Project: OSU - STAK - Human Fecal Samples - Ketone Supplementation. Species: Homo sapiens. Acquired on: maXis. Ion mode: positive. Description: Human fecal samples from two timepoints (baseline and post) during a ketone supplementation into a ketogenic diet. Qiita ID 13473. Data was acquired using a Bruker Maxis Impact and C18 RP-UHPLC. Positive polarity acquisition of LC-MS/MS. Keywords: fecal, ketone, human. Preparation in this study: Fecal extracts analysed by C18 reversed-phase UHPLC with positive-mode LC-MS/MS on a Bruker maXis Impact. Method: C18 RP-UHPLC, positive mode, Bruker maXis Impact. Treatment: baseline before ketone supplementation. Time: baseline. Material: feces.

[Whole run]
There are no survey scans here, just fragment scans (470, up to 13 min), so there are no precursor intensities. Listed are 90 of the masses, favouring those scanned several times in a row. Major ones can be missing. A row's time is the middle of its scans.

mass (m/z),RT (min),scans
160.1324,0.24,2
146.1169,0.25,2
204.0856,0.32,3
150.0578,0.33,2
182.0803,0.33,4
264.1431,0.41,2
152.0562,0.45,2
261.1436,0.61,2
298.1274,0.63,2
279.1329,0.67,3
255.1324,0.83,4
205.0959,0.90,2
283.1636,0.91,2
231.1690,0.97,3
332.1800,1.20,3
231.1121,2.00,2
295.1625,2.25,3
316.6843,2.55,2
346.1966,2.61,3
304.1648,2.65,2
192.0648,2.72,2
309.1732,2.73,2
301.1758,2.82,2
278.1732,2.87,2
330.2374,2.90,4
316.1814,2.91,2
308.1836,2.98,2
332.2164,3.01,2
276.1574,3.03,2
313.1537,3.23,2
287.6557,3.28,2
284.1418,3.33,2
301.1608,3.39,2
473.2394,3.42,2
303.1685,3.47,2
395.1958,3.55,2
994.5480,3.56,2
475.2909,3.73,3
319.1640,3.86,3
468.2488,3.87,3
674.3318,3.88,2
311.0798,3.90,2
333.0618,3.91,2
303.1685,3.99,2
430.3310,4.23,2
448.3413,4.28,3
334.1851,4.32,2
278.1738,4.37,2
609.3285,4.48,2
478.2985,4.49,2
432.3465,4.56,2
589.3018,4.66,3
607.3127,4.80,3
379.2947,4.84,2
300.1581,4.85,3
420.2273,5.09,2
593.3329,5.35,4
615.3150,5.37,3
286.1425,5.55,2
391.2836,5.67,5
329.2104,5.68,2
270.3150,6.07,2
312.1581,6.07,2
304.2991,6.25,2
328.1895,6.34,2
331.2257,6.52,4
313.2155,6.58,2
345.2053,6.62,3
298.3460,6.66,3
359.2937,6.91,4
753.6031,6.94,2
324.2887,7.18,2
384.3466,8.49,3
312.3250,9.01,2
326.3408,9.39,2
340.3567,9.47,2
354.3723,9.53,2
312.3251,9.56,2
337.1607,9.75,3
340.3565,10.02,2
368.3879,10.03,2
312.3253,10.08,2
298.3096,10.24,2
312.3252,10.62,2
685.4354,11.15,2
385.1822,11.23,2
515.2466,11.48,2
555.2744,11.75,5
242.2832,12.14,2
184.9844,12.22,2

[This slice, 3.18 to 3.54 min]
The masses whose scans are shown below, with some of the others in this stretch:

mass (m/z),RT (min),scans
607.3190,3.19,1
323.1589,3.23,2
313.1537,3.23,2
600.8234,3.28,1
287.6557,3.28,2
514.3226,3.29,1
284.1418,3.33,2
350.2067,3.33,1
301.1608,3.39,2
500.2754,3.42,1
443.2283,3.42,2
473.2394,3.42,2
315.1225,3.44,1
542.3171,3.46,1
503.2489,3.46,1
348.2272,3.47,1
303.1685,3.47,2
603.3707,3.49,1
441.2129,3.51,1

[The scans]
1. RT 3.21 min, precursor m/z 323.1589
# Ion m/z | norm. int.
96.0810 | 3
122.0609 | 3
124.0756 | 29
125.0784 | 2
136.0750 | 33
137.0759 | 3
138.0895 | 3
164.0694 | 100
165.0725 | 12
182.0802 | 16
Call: Ion formula probably C16H23N2O5+.
Peak formulas, by exact mass: 124.0756 C7H10NO+; 136.0750 C8H10NO+; 164.0694 C9H10NO2+; 182.0802 C9H12NO3+

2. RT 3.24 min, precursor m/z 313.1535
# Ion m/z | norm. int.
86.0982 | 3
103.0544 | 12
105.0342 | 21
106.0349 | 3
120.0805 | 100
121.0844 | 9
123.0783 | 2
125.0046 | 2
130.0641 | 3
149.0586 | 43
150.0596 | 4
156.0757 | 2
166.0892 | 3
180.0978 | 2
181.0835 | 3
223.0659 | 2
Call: Tentatively Phe-Phe, NC(Cc1ccccc1)C(=O)NC(Cc1ccccc1)C(=O)O or a related isomer (C18H20N2O3, [M+H]+). Likely class: Carboxylic acids and derivatives.
Peak formulas, by exact mass: 103.0544 C8H7+; 105.0342 C7H5O+; 120.0805 C8H10N+; 149.0586 C9H9O2+

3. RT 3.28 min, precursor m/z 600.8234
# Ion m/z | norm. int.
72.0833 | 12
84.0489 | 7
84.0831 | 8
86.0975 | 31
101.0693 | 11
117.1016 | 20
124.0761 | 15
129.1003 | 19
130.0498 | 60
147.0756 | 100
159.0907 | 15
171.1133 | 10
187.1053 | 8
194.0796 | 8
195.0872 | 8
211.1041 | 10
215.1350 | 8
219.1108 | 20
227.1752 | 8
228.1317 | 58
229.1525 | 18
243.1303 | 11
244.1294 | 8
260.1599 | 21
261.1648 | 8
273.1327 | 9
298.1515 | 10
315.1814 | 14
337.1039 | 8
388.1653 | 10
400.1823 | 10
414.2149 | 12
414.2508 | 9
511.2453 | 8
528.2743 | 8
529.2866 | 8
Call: By mass alone: 159.0907 C10H11N2+, 147.0756 C5H11N2O3+, 130.0498 C5H8NO3+, 124.0761 C7H10NO+, 117.1016 C5H13N2O+. Often a marker: 159.0907 (tryptophan immonium); isomers are possible.

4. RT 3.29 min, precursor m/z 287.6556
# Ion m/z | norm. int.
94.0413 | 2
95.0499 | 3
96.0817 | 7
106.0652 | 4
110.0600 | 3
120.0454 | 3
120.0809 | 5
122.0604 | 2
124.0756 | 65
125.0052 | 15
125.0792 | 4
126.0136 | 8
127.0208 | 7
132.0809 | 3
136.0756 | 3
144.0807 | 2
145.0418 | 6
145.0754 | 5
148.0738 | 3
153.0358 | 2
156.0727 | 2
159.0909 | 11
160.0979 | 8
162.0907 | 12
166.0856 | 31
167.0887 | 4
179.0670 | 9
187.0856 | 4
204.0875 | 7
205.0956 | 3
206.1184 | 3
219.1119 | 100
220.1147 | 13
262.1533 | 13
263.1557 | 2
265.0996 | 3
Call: Not annotated.

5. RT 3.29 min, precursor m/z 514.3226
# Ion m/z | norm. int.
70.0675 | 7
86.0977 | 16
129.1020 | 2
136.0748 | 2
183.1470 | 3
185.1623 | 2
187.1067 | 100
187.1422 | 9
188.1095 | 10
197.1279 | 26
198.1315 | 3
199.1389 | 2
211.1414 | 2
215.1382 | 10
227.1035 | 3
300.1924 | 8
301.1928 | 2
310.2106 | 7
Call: Ion formula probably C24H44N5O7+.
Peak formulas, by exact mass: 187.1067 C8H15N2O3+; 197.1279 C10H17N2O2+; 215.1382 C10H19N2O3+; 310.2106 C16H28N3O3+

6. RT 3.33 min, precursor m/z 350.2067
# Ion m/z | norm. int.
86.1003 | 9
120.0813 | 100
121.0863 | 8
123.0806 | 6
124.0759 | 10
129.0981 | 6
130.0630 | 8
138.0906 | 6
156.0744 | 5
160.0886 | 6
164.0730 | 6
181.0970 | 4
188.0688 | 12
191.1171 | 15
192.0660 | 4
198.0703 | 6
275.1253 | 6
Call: Tentatively Ala-Phe-Leu, CC(C)CC(NC(=O)C(Cc1ccccc1)NC(=O)C(C)N)C(=O)O or a related isomer (C18H27N3O4, [M+H]+).
Peak formulas, by exact mass: 120.0813 C8H10N+; 123.0806 C8H11O+; 124.0759 C7H10NO+; 138.0906 C8H12NO+; 181.0970 C9H13N2O2+; 191.1171 C11H15N2O+; 192.0660 C10H10NO3+

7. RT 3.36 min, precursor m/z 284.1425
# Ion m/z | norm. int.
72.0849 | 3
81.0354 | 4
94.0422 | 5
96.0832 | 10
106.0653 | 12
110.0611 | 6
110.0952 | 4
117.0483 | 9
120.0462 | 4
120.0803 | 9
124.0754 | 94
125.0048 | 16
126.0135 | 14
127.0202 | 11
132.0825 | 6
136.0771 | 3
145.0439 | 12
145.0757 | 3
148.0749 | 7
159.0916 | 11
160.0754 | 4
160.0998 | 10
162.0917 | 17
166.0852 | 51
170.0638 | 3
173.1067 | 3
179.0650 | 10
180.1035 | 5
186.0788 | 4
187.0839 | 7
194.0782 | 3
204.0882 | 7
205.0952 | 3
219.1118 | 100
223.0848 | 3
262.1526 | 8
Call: By mass alone: 120.0803 C8H10N+, 106.0653 C7H8N+. Ranked ion formulas (unconfirmed): C13H22N3O2S+, score 0.10.

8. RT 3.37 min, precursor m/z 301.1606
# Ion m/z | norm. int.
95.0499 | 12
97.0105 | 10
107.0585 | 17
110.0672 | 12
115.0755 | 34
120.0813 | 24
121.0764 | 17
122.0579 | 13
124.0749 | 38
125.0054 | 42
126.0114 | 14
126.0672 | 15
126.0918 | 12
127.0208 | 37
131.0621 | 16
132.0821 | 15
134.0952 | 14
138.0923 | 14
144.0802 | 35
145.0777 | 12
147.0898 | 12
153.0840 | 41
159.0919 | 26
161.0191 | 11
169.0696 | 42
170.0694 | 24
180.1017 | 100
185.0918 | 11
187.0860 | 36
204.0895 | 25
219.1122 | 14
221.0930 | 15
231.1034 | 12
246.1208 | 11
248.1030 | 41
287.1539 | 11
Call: By mass alone: 134.0952 C9H12N+, 120.0813 C8H10N+, 115.0755 C6H11O2+, 95.0499 C6H7O+. Often a marker: 120.0813 (phenylalanine immonium); isomers are possible.

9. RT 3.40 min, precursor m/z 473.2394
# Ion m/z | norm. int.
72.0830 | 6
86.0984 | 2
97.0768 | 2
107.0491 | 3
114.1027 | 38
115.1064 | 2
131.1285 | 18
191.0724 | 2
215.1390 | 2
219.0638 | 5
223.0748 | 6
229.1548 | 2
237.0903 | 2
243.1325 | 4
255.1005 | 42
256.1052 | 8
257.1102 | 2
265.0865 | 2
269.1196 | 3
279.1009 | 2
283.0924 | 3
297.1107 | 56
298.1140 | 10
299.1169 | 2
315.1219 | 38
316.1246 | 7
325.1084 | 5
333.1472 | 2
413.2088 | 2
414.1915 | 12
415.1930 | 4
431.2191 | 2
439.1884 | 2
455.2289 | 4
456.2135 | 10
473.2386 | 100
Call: Precursor loses NH3 to 456.2135. By mass alone: 131.1285 C5H15N4+. Ranked ion formulas (unconfirmed): C24H33N4O6+, score 0.27; C21H37N4O6S+, score 0.16.

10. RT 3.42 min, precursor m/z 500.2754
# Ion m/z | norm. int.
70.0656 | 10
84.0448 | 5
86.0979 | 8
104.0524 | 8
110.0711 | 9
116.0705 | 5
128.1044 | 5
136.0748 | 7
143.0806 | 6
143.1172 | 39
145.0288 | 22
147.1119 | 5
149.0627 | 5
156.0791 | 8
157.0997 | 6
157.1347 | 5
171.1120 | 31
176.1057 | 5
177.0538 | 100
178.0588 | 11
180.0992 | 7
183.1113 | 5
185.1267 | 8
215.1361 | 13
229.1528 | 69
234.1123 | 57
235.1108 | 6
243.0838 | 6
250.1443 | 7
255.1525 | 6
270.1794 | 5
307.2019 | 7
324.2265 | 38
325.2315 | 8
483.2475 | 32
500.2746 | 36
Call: Ion C27H38N3O6+, likely [M+H]+ of C27H37N3O6; structure open.
Candidates for C27H37N3O6 [M+H]+, with the chance of each: COc1cc(C=CC(=O)N(CCCN)CCCCNC(=O)CCc2ccc(O)c(OC)c2)ccc1O (in silico) (0.05); COc1cc(C=CC(=O)N(CCCCNCCCN)C(=O)CCc2ccc(O)c(OC)c2)ccc1O (in silico) (0.04); COc1cc(C=CC(=O)NCCCNCCCCNC(=O)CCc2ccc(O)c(OC)c2)ccc1O (in silico) (0.04); none of these (0.87)
Peak formulas, by exact mass: 70.0656 C4H8N+; 84.0448 C4H6NO+; 110.0711 C5H8N3+; 116.0705 C5H10NO2+; 136.0748 C8H10NO+; 143.0806 C6H11N2O2+; 143.1172 C7H15N2O+; 145.0288 C9H5O2+; 147.1119 C6H15N2O2+; 171.1120 C8H15N2O2+; 176.1057 C11H14NO+; 177.0538 C10H9O3+; 183.1113 C9H15N2O2+; 229.1528 C11H21N2O3+; 234.1123 C13H16NO3+; 235.1108 C17H15O+; 250.1443 C14H20NO3+; 270.1794 C13H24N3O3+; 307.2019 C17H27N2O3+; 324.2265 C17H30N3O3+; 483.2475 C27H35N2O6+ (loss of NH3); 500.2746 precursor

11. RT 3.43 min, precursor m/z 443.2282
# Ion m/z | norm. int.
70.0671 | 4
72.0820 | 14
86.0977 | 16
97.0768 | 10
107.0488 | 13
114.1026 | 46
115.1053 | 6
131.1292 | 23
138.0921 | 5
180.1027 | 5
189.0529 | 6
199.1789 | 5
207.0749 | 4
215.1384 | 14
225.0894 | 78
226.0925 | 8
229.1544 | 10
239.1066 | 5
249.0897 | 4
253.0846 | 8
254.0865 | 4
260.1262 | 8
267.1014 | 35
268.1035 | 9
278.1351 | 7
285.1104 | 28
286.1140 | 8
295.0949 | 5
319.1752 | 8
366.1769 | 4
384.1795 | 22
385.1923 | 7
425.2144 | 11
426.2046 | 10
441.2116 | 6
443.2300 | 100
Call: Ion C23H31N4O5+, likely [M+H]+ of C23H30N4O5; structure open.
Peak formulas, by exact mass: 97.0768 C5H9N2+; 107.0488 C7H7O+; 114.1026 C5H12N3+; 131.1292 C5H15N4+; 199.1789 C11H23N2O+; 207.0749 C10H11N2O3+; 215.1384 C10H19N2O3+; 225.0894 C15H13O2+; 229.1544 C11H21N2O3+; 239.1066 C16H15O2+; 249.0897 C17H13O2+; 253.0846 C16H13O3+; 267.1014 C17H15O3+; 285.1104 C17H17O4+; 295.0949 C18H15O4+; 319.1752 C16H23N4O3+; 384.1795 C22H26NO5+ (loss of CH5N3); 443.2300 precursor

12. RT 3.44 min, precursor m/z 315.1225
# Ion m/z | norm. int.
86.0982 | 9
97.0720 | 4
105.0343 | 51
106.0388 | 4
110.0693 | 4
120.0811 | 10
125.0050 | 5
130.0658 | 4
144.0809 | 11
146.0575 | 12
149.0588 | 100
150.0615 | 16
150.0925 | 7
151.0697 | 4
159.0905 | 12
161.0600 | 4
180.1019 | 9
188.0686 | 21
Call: Tentatively Diethylene glycol dibenzoate, O=C(OCCOCCOC(=O)c1ccccc1)c1ccccc1 (C18H18O5, [M+H]+).
Candidates for C18H18O5 [M+H]+, with the chance of each: Diethylene glycol dibenzoate, O=C(OCCOCCOC(=O)c1ccccc1)c1ccccc1 (0.52); none of these (0.48)
Peak formulas, by exact mass: 149.0588 C9H9O2+; 161.0600 C10H9O2+

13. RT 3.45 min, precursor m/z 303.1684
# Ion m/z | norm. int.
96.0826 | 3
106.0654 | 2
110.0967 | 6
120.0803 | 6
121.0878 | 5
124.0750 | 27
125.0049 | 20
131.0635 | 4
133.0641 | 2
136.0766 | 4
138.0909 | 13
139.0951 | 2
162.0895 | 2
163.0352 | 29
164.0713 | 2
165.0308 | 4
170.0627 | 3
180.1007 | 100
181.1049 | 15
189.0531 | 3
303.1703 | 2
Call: Ion formula probably C17H23N2O3+.
Peak formulas, by exact mass: 110.0967 C7H12N+; 120.0803 C8H10N+; 124.0750 C7H10NO+; 138.0909 C8H12NO+; 180.1007 C10H14NO2+; 303.1703 precursor

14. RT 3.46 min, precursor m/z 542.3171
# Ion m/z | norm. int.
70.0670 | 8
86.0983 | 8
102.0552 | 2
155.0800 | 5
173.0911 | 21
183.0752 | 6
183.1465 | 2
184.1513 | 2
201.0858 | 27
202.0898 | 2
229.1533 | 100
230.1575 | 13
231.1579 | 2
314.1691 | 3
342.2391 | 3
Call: Ion formula probably C25H44N5O8+.
Peak formulas, by exact mass: 173.0911 C7H13N2O3+; 183.0752 C8H11N2O3+; 201.0858 C8H13N2O4+; 229.1533 C11H21N2O3+

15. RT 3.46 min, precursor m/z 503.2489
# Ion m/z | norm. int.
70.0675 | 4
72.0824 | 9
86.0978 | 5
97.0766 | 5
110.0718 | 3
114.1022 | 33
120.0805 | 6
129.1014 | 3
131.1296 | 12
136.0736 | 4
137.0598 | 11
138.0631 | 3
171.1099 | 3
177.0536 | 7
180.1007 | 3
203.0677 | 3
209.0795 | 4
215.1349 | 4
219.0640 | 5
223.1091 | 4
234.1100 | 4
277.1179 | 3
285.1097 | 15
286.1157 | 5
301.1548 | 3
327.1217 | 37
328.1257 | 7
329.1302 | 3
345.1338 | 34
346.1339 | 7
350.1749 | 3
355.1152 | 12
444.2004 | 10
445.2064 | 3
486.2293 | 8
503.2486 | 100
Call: Ion C25H35N4O7+, likely [M+H]+ of C25H34N4O7; structure open.
Peak formulas, by exact mass: 97.0766 C5H9N2+; 110.0718 C5H8N3+; 114.1022 C5H12N3+; 120.0805 C8H10N+; 129.1014 C6H13N2O+; 131.1296 C5H15N4+; 137.0598 C8H9O2+; 177.0536 C10H9O3+; 180.1007 C10H14NO2+; 209.0795 C11H13O4+; 219.0640 C12H11O4+; 277.1179 C14H17N2O4+; 301.1548 C17H21N2O3+; 327.1217 C19H19O5+; 345.1338 C19H21O6+; 350.1749 C22H24NO3+; 444.2004 C24H30NO7+ (loss of CH5N3); 503.2486 precursor

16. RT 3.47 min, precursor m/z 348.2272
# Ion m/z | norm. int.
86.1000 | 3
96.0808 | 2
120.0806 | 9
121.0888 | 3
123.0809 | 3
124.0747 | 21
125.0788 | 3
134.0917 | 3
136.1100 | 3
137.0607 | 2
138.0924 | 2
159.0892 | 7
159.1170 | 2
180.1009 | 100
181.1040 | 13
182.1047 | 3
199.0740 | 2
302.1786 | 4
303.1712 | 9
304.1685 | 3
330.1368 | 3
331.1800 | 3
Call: Ranked ion formulas (unconfirmed): C19H30N3O3+, score 0.51. The first would be C19H29N3O3 as [M+H]+. If C19H30N3O3+: fragments: 303.1712 C17H23N2O3+, 180.1009 C10H14NO2+, 124.0747 C7H10NO+, 120.0806 C8H10N+.

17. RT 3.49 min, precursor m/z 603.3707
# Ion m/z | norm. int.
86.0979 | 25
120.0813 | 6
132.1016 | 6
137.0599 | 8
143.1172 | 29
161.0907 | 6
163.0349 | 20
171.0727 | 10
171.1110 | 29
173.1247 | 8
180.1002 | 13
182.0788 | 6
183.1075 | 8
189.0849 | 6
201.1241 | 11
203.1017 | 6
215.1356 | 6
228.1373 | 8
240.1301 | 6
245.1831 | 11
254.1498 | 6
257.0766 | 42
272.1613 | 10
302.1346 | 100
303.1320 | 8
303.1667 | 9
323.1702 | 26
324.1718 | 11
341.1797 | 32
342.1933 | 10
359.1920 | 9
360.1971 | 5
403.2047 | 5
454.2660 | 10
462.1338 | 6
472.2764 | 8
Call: By mass alone: 161.0907 C6H13N2O3+, 120.0813 C8H10N+.

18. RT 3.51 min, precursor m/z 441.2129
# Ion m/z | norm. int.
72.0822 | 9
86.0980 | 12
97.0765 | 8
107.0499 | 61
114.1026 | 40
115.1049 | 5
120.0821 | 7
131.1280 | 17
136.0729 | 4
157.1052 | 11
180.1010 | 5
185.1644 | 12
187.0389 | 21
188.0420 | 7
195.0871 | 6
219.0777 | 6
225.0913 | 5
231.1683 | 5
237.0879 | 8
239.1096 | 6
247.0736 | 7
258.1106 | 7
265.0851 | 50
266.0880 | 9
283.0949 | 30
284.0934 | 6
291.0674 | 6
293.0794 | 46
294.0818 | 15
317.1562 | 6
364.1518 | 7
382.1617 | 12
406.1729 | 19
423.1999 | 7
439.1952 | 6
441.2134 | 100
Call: Ion formula probably C23H29N4O5+. A better scan would help confirm this.
Peak formulas, by exact mass: 97.0765 C5H9N2+; 114.1026 C5H12N3+; 131.1280 C5H15N4+; 180.1010 C10H14NO2+; 185.1644 C10H21N2O+; 187.0389 C11H7O3+; 195.0871 C8H11N4O2+; 225.0913 C15H13O2+; 231.1683 C11H23N2O3+; 237.0879 C14H11N3O+•; 265.0851 C17H13O3+; 283.0949 C17H15O4+; 293.0794 C18H13O4+; 406.1729 C23H24N3O4+ (loss of H2O + NH3); 423.1999 C23H27N4O4+ (loss of H2O); 441.2134 precursor

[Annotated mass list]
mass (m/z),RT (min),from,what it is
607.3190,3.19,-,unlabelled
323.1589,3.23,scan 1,tentatively C16H23N2O5+
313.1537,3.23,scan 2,"tentatively Phe-Phe or an isomer, C18H20N2O3 [M+H]+"
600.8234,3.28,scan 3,unlabelled
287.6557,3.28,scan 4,unlabelled
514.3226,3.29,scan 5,tentatively C24H44N5O7+
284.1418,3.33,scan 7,unlabelled
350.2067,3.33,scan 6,"tentatively Ala-Phe-Leu or an isomer, C18H27N3O4 [M+H]+"
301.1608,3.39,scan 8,unlabelled
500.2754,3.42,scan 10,probably C27H37N3O6 [M+H]+
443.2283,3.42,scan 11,probably C23H30N4O5 [M+H]+
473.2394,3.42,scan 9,unlabelled
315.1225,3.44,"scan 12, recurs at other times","tentatively Diethylene glycol dibenzoate, C18H18O5 [M+H]+, usually a lab contaminant (perhaps background, or a peak's tail)"
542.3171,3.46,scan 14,tentatively C25H44N5O8+
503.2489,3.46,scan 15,probably C25H34N4O7 [M+H]+
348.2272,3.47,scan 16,unlabelled
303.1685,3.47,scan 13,tentatively C17H23N2O3+
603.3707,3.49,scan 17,unlabelled
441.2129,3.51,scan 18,tentatively C23H29N4O5+